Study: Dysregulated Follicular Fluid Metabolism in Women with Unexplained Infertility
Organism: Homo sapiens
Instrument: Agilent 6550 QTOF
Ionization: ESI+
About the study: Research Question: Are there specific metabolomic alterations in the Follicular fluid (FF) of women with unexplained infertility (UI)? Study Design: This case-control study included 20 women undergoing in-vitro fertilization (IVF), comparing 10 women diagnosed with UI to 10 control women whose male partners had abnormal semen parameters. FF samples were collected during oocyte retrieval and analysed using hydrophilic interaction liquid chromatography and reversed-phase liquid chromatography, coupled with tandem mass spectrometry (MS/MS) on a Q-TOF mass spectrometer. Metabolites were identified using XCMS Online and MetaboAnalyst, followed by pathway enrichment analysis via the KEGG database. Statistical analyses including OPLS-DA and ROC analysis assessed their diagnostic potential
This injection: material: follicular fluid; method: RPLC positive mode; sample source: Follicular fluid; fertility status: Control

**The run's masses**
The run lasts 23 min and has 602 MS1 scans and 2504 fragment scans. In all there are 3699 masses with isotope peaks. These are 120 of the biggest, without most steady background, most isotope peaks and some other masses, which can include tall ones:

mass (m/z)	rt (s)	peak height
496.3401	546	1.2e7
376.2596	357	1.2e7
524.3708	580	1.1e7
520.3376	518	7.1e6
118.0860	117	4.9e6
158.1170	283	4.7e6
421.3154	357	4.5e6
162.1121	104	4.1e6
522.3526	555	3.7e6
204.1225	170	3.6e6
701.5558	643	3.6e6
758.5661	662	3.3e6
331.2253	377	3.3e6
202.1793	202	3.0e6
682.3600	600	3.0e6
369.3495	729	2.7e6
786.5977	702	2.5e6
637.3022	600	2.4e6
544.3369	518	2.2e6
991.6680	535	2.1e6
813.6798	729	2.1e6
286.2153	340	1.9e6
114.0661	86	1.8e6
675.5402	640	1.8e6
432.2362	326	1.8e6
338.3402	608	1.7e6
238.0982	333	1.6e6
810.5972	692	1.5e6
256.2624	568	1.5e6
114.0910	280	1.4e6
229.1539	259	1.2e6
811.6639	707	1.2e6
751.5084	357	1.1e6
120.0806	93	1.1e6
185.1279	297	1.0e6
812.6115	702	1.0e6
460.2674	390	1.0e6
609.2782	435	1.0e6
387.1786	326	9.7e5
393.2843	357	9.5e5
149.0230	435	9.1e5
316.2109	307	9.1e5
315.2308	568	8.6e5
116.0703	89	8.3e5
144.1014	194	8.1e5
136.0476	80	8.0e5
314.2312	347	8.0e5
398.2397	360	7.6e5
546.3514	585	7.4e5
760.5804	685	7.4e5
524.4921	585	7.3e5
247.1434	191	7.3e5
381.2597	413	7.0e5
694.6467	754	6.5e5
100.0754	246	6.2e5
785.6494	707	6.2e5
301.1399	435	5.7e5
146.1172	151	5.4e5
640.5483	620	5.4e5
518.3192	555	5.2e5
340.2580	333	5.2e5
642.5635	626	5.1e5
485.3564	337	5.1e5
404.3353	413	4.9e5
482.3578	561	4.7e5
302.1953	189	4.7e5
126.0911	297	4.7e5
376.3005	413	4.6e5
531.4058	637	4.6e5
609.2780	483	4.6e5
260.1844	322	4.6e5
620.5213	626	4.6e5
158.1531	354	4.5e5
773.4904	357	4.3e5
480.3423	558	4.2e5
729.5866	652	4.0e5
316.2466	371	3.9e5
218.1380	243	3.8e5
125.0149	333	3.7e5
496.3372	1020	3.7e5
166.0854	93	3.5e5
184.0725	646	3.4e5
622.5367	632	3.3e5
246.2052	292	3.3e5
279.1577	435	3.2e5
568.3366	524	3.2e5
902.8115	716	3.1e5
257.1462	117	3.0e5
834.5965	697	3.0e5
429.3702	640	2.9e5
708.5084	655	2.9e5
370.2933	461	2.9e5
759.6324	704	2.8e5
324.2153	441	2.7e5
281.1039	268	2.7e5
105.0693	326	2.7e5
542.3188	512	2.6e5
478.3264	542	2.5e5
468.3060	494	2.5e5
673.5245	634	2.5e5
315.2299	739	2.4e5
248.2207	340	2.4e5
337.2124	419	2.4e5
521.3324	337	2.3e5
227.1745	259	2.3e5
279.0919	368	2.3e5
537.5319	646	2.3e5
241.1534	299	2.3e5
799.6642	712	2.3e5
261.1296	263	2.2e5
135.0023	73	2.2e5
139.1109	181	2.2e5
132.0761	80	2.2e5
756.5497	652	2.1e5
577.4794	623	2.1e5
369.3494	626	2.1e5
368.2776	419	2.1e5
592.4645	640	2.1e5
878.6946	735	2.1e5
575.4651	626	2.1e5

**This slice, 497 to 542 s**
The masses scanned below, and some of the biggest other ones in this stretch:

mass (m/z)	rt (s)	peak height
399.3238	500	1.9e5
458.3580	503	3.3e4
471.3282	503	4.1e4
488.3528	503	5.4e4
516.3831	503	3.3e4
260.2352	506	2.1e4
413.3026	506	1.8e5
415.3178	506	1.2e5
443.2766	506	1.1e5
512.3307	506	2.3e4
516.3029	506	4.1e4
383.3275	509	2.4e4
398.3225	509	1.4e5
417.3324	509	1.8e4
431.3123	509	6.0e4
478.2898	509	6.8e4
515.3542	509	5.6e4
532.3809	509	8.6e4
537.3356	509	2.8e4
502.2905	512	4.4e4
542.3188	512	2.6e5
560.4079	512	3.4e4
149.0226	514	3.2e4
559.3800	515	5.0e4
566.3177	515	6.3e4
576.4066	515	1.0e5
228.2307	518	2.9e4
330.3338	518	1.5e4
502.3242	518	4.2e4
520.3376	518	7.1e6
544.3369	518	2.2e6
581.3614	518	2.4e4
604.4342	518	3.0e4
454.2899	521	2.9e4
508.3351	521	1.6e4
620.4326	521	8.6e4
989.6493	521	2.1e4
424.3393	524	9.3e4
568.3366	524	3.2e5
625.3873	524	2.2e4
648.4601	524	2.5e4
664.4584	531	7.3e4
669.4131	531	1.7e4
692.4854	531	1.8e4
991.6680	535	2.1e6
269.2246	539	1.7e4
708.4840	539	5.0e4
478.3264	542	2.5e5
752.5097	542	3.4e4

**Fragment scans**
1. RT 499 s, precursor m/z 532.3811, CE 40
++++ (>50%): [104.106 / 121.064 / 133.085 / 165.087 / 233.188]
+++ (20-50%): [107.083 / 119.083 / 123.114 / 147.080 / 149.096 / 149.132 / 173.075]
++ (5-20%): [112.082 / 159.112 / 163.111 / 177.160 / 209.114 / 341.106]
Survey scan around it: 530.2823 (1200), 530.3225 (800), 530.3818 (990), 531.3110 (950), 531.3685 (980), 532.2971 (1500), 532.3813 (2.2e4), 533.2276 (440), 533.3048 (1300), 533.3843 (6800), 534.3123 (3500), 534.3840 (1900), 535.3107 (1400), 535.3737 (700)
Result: Best ion formula, uncertain: C28H54NO8+.
Assigned peaks:
- 233.188 C16H25O+
- 163.111 C11H15O+
- 149.132 C11H17+
- 147.080 C10H11O+
- 121.064 C8H9O+

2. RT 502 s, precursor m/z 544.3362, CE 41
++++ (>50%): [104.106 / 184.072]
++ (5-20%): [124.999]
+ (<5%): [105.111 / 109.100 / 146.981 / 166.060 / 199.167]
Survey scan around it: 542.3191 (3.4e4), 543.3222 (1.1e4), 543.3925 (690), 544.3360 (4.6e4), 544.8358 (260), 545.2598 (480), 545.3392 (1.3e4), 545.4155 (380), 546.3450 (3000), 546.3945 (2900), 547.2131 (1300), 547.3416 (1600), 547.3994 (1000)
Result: Probably LPC 20:4, C28H50NO7P, as [M+H]+.
Assigned peaks:
- 184.072 C5H15NO4P+
- 124.999 C2H6O4P+
- 104.106 C5H14NO+

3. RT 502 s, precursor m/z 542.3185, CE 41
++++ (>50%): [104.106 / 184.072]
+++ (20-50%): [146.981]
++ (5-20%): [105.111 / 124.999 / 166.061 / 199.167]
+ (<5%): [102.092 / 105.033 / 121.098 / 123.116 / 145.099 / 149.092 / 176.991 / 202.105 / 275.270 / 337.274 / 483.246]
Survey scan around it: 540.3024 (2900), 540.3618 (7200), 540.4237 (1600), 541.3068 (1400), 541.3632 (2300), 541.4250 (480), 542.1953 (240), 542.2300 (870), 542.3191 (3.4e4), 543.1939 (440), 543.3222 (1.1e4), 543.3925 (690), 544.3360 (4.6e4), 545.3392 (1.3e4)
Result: Probably LPC 18:2, C26H50NO7P, as [M+Na]+.
Assigned peaks:
- 483.246 C23H41NaO7P+ (C3H9N lost)
- 199.167 C12H23O2+
- 146.981 C2H5NaO4P+
- 123.116 C9H15+
- 104.106 C5H14NO+

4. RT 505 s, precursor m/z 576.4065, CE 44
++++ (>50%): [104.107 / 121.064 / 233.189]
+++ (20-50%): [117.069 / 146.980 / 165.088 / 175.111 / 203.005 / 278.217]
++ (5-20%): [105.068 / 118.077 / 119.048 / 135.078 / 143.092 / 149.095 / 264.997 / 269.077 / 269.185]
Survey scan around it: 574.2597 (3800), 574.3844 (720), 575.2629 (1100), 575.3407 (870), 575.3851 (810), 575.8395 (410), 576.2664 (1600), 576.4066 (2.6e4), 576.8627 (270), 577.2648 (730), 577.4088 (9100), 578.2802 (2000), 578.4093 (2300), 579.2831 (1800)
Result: By mass alone: 149.095 C10H13O+, 121.064 C8H9O+, 117.069 C9H9+, 104.107 C5H14NO+. Possible markers: 104.107 (choline). No formula scored well. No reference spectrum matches.

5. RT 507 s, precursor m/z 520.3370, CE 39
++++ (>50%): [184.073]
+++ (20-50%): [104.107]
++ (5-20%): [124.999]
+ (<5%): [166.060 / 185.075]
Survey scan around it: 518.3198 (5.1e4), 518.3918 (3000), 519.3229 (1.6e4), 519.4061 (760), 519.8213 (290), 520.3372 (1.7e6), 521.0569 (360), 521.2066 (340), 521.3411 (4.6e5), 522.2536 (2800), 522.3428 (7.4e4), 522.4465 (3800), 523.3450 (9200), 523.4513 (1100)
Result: Lipid: LPC 18:2 (C26H50NO7P, [M+H]+). The chain is known only by its carbons and double bonds.
Assigned peaks:
- 184.073 C5H15NO4P+
- 124.999 C2H6O4P+
- 104.107 C5H14NO+

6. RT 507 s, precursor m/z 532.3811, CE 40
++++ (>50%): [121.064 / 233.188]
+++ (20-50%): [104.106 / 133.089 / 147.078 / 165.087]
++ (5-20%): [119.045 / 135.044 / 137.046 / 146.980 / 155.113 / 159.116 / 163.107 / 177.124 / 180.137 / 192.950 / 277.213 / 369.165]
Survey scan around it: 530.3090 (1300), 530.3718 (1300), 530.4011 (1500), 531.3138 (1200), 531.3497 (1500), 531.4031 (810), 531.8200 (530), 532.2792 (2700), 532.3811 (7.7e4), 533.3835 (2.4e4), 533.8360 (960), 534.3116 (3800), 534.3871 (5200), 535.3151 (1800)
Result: By mass alone: 163.107 C6H15N2O3+, 159.116 C12H15+, 104.106 C5H14NO+. Possible markers: 104.106 (choline). No formula scored well. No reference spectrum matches.

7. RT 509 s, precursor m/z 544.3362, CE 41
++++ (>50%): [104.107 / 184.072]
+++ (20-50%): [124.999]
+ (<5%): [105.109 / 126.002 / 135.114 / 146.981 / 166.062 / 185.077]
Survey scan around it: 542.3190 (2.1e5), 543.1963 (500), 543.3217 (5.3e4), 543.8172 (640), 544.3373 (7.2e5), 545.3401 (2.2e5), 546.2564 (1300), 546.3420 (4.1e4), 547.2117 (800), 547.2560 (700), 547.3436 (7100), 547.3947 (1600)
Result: Probably LPC 20:4, C28H50NO7P, as [M+H]+.
Assigned peaks:
- 184.072 C5H15NO4P+
- 124.999 C2H6O4P+
- 104.107 C5H14NO+

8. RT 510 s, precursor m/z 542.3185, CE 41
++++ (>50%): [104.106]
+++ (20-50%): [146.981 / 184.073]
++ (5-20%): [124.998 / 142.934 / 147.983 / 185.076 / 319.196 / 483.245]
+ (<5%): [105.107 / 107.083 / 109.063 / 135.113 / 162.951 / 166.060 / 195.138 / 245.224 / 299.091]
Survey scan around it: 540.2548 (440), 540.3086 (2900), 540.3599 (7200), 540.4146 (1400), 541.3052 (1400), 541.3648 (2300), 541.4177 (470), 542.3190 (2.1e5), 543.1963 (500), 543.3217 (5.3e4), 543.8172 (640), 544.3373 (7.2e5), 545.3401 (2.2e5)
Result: Probably LPC 18:2, C26H50NO7P, as [M+Na]+.
Assigned peaks:
- 483.245 C23H41NaO7P+ (C3H9N lost)
- 195.138 C12H19O2+
- 146.981 C2H5NaO4P+
- 104.106 C5H14NO+

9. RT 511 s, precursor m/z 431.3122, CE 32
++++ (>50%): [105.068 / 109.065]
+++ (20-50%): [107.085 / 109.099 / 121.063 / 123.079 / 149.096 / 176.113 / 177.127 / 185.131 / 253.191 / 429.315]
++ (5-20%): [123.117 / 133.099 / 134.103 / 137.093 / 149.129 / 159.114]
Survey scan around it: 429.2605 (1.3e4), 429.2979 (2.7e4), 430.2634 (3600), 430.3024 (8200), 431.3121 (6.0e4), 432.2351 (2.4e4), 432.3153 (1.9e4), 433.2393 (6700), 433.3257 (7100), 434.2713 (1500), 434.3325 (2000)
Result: Ion C27H43O4+, likely [M+H]+ of C27H42O4; structure open. Class: Steroids and steroid derivatives. This scan alone may not settle the call.
Assigned peaks:
- 185.131 C14H17+
- 177.127 C12H17O+
- 149.096 C10H13O+
- 133.099 C10H13+
- 123.117 C9H15+
- 123.079 C8H11O+
- 121.063 C8H9O+
- 109.065 C7H9O+
- 107.085 C8H11+
- 105.068 C8H9+

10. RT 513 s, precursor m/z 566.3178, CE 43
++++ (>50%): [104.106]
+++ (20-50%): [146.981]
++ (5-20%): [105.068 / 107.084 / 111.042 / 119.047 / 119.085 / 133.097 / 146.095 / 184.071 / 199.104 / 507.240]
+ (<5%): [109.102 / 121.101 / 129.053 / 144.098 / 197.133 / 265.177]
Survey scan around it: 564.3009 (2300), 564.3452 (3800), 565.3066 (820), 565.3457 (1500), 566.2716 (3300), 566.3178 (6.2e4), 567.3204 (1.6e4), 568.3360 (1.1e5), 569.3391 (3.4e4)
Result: Elutes with scan 2, and the two masses fit one molecule, C28H50NO7P, as [M+H]+ there and [M+Na]+ here. Tentatively the lipid LPC 20:4 (C28H50NO7P, [M+Na]+).
Assigned peaks:
- 146.981 C2H5NaO4P+
- 146.095 C10H12N+
- 121.101 C9H13+
- 119.085 C9H11+
- 119.047 C6H8NaO+
- 104.106 C5H14NO+

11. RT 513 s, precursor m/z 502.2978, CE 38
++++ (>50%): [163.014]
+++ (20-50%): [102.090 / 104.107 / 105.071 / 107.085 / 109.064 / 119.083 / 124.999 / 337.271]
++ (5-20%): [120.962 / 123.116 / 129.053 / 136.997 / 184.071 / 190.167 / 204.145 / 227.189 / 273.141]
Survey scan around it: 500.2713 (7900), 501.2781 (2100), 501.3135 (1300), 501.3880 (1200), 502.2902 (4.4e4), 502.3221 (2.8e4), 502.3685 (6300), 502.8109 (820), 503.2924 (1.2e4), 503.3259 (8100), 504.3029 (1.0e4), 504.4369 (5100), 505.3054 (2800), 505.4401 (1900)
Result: By mass alone: 123.116 C9H15+, 107.085 C8H11+. No formula scored well. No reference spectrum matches.

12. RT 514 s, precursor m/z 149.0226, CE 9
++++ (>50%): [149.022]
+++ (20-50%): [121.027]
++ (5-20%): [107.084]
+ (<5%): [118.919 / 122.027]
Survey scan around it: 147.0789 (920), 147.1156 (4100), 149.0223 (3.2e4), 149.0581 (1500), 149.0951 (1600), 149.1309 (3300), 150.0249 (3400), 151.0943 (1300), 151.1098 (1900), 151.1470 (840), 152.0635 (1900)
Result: Composition C8H5O3+; not identified further.
Assigned peaks:
- 149.022 precursor
- 121.027 C7H5O2+ (CO lost)

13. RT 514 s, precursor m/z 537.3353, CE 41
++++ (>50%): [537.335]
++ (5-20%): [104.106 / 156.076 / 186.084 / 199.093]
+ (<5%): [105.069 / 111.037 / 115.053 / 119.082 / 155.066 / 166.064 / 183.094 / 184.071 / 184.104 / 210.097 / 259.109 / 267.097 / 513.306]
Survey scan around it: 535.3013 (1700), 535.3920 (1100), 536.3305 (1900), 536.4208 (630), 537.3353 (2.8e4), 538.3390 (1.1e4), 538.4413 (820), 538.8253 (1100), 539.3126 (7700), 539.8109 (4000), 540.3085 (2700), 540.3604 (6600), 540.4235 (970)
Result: This mass peaks at the same time as that of scan 1, and together they fit one molecule, C28H50O8, as [M+NH4]+ there and [M+Na]+ here. Without that clue: By mass alone: 115.053 C9H7+, 105.069 C8H9+, 104.106 C5H14NO+. Possible markers: 104.106 (choline). No formula scored well. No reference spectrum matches.

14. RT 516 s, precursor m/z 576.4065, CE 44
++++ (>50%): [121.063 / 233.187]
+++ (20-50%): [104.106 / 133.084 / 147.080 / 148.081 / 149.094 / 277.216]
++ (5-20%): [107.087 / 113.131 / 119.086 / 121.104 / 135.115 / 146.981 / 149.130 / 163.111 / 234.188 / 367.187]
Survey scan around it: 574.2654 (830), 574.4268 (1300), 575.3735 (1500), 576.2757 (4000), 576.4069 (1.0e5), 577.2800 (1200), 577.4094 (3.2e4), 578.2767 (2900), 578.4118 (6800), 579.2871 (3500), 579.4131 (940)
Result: By mass alone: 163.111 C11H15O+, 104.106 C5H14NO+. Possible markers: 104.106 (choline). No formula scored well. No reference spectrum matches.

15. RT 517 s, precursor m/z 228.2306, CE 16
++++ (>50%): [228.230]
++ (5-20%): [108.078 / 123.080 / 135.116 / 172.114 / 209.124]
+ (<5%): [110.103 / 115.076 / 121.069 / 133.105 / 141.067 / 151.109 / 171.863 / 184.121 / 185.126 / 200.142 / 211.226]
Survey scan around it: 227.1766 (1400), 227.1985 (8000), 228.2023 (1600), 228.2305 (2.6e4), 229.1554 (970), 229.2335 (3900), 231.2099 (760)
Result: Best ion formula, uncertain: C14H30NO+. This scan alone may not settle the call.

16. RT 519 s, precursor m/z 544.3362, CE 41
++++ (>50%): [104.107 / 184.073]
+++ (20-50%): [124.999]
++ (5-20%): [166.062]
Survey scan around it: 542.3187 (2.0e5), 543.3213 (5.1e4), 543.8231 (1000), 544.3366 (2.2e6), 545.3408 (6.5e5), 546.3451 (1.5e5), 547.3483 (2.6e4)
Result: Fragments are those of a lysophosphatidylcholine. Mass fits LPC 20:4, C28H50NO7P, as [M+H]+. Double-bond position and branching are not determined.
Assigned peaks:
- 184.073 C5H15NO4P+
- 166.062 C5H13NO3P+
- 124.999 C2H6O4P+
- 104.107 C5H14NO+

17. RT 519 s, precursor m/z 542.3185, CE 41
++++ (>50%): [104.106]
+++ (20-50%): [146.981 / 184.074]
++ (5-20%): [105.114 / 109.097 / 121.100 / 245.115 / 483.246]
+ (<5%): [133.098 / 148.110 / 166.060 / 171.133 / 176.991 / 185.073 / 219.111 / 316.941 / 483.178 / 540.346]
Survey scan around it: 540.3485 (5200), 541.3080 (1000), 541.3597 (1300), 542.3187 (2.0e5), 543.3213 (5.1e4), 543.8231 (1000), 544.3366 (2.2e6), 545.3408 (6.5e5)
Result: Probably LPC 18:2, C26H50NO7P, as [M+Na]+.
Assigned peaks:
- 483.246 C23H41NaO7P+ (C3H9N lost)
- 245.115 C15H17O3+
- 146.981 C2H5NaO4P+
- 121.100 C9H13+
- 104.106 C5H14NO+

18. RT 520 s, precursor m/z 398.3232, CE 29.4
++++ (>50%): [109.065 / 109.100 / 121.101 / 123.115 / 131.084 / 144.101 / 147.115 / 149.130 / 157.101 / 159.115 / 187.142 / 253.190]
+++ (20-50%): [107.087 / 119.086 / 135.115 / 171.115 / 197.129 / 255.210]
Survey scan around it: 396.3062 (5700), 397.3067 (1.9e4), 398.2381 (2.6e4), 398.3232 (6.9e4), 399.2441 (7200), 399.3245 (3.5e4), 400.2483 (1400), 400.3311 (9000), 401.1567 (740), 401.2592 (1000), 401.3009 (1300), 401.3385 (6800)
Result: Best ion formula, uncertain: C23H44NO4+. This scan alone may not settle the call.
Assigned peaks:
- 171.115 C13H15+
- 159.115 C12H15+
- 157.101 C12H13+
- 147.115 C11H15+
- 144.101 C7H14NO2+
- 135.115 C10H15+
- 123.115 C9H15+
- 121.101 C9H13+
- 119.086 C9H11+
- 109.100 C8H13+
- 109.065 C7H9O+

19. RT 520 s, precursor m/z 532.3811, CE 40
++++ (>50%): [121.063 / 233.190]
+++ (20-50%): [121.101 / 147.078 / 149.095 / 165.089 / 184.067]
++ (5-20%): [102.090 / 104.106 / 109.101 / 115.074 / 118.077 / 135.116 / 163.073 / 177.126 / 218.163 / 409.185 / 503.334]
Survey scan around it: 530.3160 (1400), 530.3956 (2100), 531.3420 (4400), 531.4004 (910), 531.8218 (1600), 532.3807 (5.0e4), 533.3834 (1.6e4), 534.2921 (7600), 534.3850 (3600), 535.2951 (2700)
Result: Composition C28H54NO8+; not identified further. This scan alone may not settle the call.
Assigned peaks:
- 233.190 C16H25O+
- 177.126 C12H17O+
- 149.095 C10H13O+
- 135.116 C10H15+
- 121.101 C9H13+
- 118.077 C9H10+•
- 115.074 C6H11O2+
- 109.101 C8H13+

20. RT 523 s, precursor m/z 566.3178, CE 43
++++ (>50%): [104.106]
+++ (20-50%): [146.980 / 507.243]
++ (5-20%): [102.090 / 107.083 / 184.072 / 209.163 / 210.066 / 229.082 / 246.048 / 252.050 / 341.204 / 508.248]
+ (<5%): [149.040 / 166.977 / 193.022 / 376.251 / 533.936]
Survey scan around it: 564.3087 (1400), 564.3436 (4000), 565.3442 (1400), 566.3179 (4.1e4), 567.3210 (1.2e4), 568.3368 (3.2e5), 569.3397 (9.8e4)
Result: This mass peaks at the same time as that of scan 2, and together they fit one molecule, C28H50NO7P, as [M+H]+ there and [M+Na]+ here. Tentatively the lipid LPC 20:4 (C28H50NO7P, [M+Na]+).
Assigned peaks:
- 507.243 C25H41NaO7P+ (C3H9N lost)
- 246.048 C7H14NNaO5P+
- 193.022 C4H11NaO5P+
- 146.980 C2H5NaO4P+
- 104.106 C5H14NO+

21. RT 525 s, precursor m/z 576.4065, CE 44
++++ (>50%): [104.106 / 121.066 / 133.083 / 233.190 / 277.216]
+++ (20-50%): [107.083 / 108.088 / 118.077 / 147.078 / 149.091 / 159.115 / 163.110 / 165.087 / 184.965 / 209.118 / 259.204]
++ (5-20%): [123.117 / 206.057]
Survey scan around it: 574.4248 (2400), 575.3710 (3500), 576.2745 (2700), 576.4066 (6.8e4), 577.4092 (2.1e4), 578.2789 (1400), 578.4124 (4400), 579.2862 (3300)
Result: By mass alone: 159.115 C12H15+, 149.091 C5H13N2O3+, 104.106 C5H14NO+. Possible markers: 104.106 (choline). No formula scored well. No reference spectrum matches.

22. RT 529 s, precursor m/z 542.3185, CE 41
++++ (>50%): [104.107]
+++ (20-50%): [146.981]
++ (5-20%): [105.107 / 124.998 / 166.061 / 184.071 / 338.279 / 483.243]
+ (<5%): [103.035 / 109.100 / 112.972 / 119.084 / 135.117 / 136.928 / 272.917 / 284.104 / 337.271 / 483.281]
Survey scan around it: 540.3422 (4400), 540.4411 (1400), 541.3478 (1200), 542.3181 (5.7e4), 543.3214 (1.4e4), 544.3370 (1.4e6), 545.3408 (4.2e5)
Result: Probably LPC 18:2, C26H50NO7P, as [M+Na]+.
Assigned peaks:
- 483.243 C23H41NaO7P+ (C3H9N lost)
- 337.271 C21H37O3+
- 146.981 C2H5NaO4P+
- 104.107 C5H14NO+

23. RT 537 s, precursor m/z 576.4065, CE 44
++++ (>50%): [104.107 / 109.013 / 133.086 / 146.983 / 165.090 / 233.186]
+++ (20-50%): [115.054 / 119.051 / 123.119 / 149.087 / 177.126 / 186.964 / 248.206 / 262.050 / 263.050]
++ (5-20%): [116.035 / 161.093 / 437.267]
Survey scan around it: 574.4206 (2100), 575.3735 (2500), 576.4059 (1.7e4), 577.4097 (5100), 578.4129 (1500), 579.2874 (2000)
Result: By mass alone: 133.086 C6H13O3+, 115.054 C9H7+, 104.107 C5H14NO+. Possible markers: 133.086 (polyethylene glycol unit), 104.107 (choline). No formula scored well. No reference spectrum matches.

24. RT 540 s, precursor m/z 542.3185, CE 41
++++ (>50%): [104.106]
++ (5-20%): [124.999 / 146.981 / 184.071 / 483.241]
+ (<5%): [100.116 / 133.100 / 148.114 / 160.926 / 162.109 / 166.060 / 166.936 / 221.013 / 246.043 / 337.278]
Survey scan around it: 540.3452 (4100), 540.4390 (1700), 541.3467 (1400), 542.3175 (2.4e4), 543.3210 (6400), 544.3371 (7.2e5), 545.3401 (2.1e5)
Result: Probably LPC 18:2, C26H50NO7P, as [M+Na]+.
Assigned peaks:
- 146.981 C2H5NaO4P+
- 104.106 C5H14NO+

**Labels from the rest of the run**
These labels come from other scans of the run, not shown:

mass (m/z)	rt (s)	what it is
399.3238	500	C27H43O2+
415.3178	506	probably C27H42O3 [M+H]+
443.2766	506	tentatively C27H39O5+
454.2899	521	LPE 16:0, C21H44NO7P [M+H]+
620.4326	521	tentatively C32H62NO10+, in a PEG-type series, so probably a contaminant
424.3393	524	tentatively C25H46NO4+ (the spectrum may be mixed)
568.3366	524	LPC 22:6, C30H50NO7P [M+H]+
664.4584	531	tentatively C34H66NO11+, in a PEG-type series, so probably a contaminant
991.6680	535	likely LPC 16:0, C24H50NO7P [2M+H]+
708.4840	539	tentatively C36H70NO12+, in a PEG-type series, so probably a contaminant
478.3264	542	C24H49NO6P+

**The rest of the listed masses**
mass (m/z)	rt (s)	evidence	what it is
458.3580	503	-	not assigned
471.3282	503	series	probably an ethoxylated polymer, one of a series 44.026 Da apart in neutral mass
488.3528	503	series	probably an ethoxylated polymer, one of a series 44.026 Da apart in neutral mass
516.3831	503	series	probably an ethoxylated polymer, one of a series 44.026 Da apart in neutral mass
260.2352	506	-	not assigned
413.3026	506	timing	probably [M+H-H2O]+ of the molecule that gives 431.3123 (C27H42O4)
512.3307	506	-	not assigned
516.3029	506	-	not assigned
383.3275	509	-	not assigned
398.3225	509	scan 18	tentatively C23H44NO4+
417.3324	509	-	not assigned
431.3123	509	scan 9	probably C27H42O4 [M+H]+
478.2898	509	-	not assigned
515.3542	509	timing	probably [M+H]+ of the molecule that gives 532.3809 (tentatively C28H50O8), in a PEG-type series, so probably a contaminant
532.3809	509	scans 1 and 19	tentatively C28H54NO8+, which with 515.3542 and 537.3356 fits [M+NH4]+ of C28H50O8, in a PEG-type series, so probably a contaminant
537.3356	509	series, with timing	probably [M+Na]+ of the molecule that gives 532.3809 (tentatively C28H50O8), in a PEG-type series, so probably a contaminant
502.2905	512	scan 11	not assigned
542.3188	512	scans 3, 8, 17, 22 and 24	likely LPC 18:2, C26H50NO7P [M+Na]+
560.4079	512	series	probably an ethoxylated polymer, one of a series 44.026 Da apart in neutral mass
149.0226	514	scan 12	C8H5O3+
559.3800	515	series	probably an ethoxylated polymer, one of a series 44.026 Da apart in neutral mass
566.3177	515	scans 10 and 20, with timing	probably [M+Na]+ of the molecule that gives 544.3369 (likely LPC 20:4)
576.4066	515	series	probably an ethoxylated polymer, one of a series 44.026 Da apart in neutral mass
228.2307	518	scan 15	tentatively C14H30NO+
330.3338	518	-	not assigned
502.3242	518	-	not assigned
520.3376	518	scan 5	LPC 18:2, C26H50NO7P [M+H]+
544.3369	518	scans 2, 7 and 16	likely LPC 20:4, C28H50NO7P [M+H]+
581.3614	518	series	probably an ethoxylated polymer, one of a series 44.026 Da apart in neutral mass
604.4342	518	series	probably an ethoxylated polymer, one of a series 44.026 Da apart in neutral mass
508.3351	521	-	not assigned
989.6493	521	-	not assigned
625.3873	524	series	probably an ethoxylated polymer, one of a series 44.026 Da apart in neutral mass
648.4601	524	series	probably an ethoxylated polymer, one of a series 44.026 Da apart in neutral mass
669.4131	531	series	probably an ethoxylated polymer, one of a series 44.026 Da apart in neutral mass
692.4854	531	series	probably an ethoxylated polymer, one of a series 44.026 Da apart in neutral mass
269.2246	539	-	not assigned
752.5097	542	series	probably an ethoxylated polymer, one of a series 44.026 Da apart in neutral mass

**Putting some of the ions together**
- At 509 s, 2 masses probably come from one molecule, C27H42O4: 431.3123 [M+H]+ and 413.3026 [M+H-H2O]+.
- At 509 s, 3 masses probably come from one molecule, C28H50O8, in a PEG-type series, so probably a contaminant: 532.3809 [M+NH4]+, 515.3542 [M+H]+ and 537.3356 [M+Na]+.
- At 518 s, 2 masses probably come from one molecule, likely LPC 20:4 (C28H50NO7P): 544.3369 [M+H]+ and 566.3177 [M+Na]+.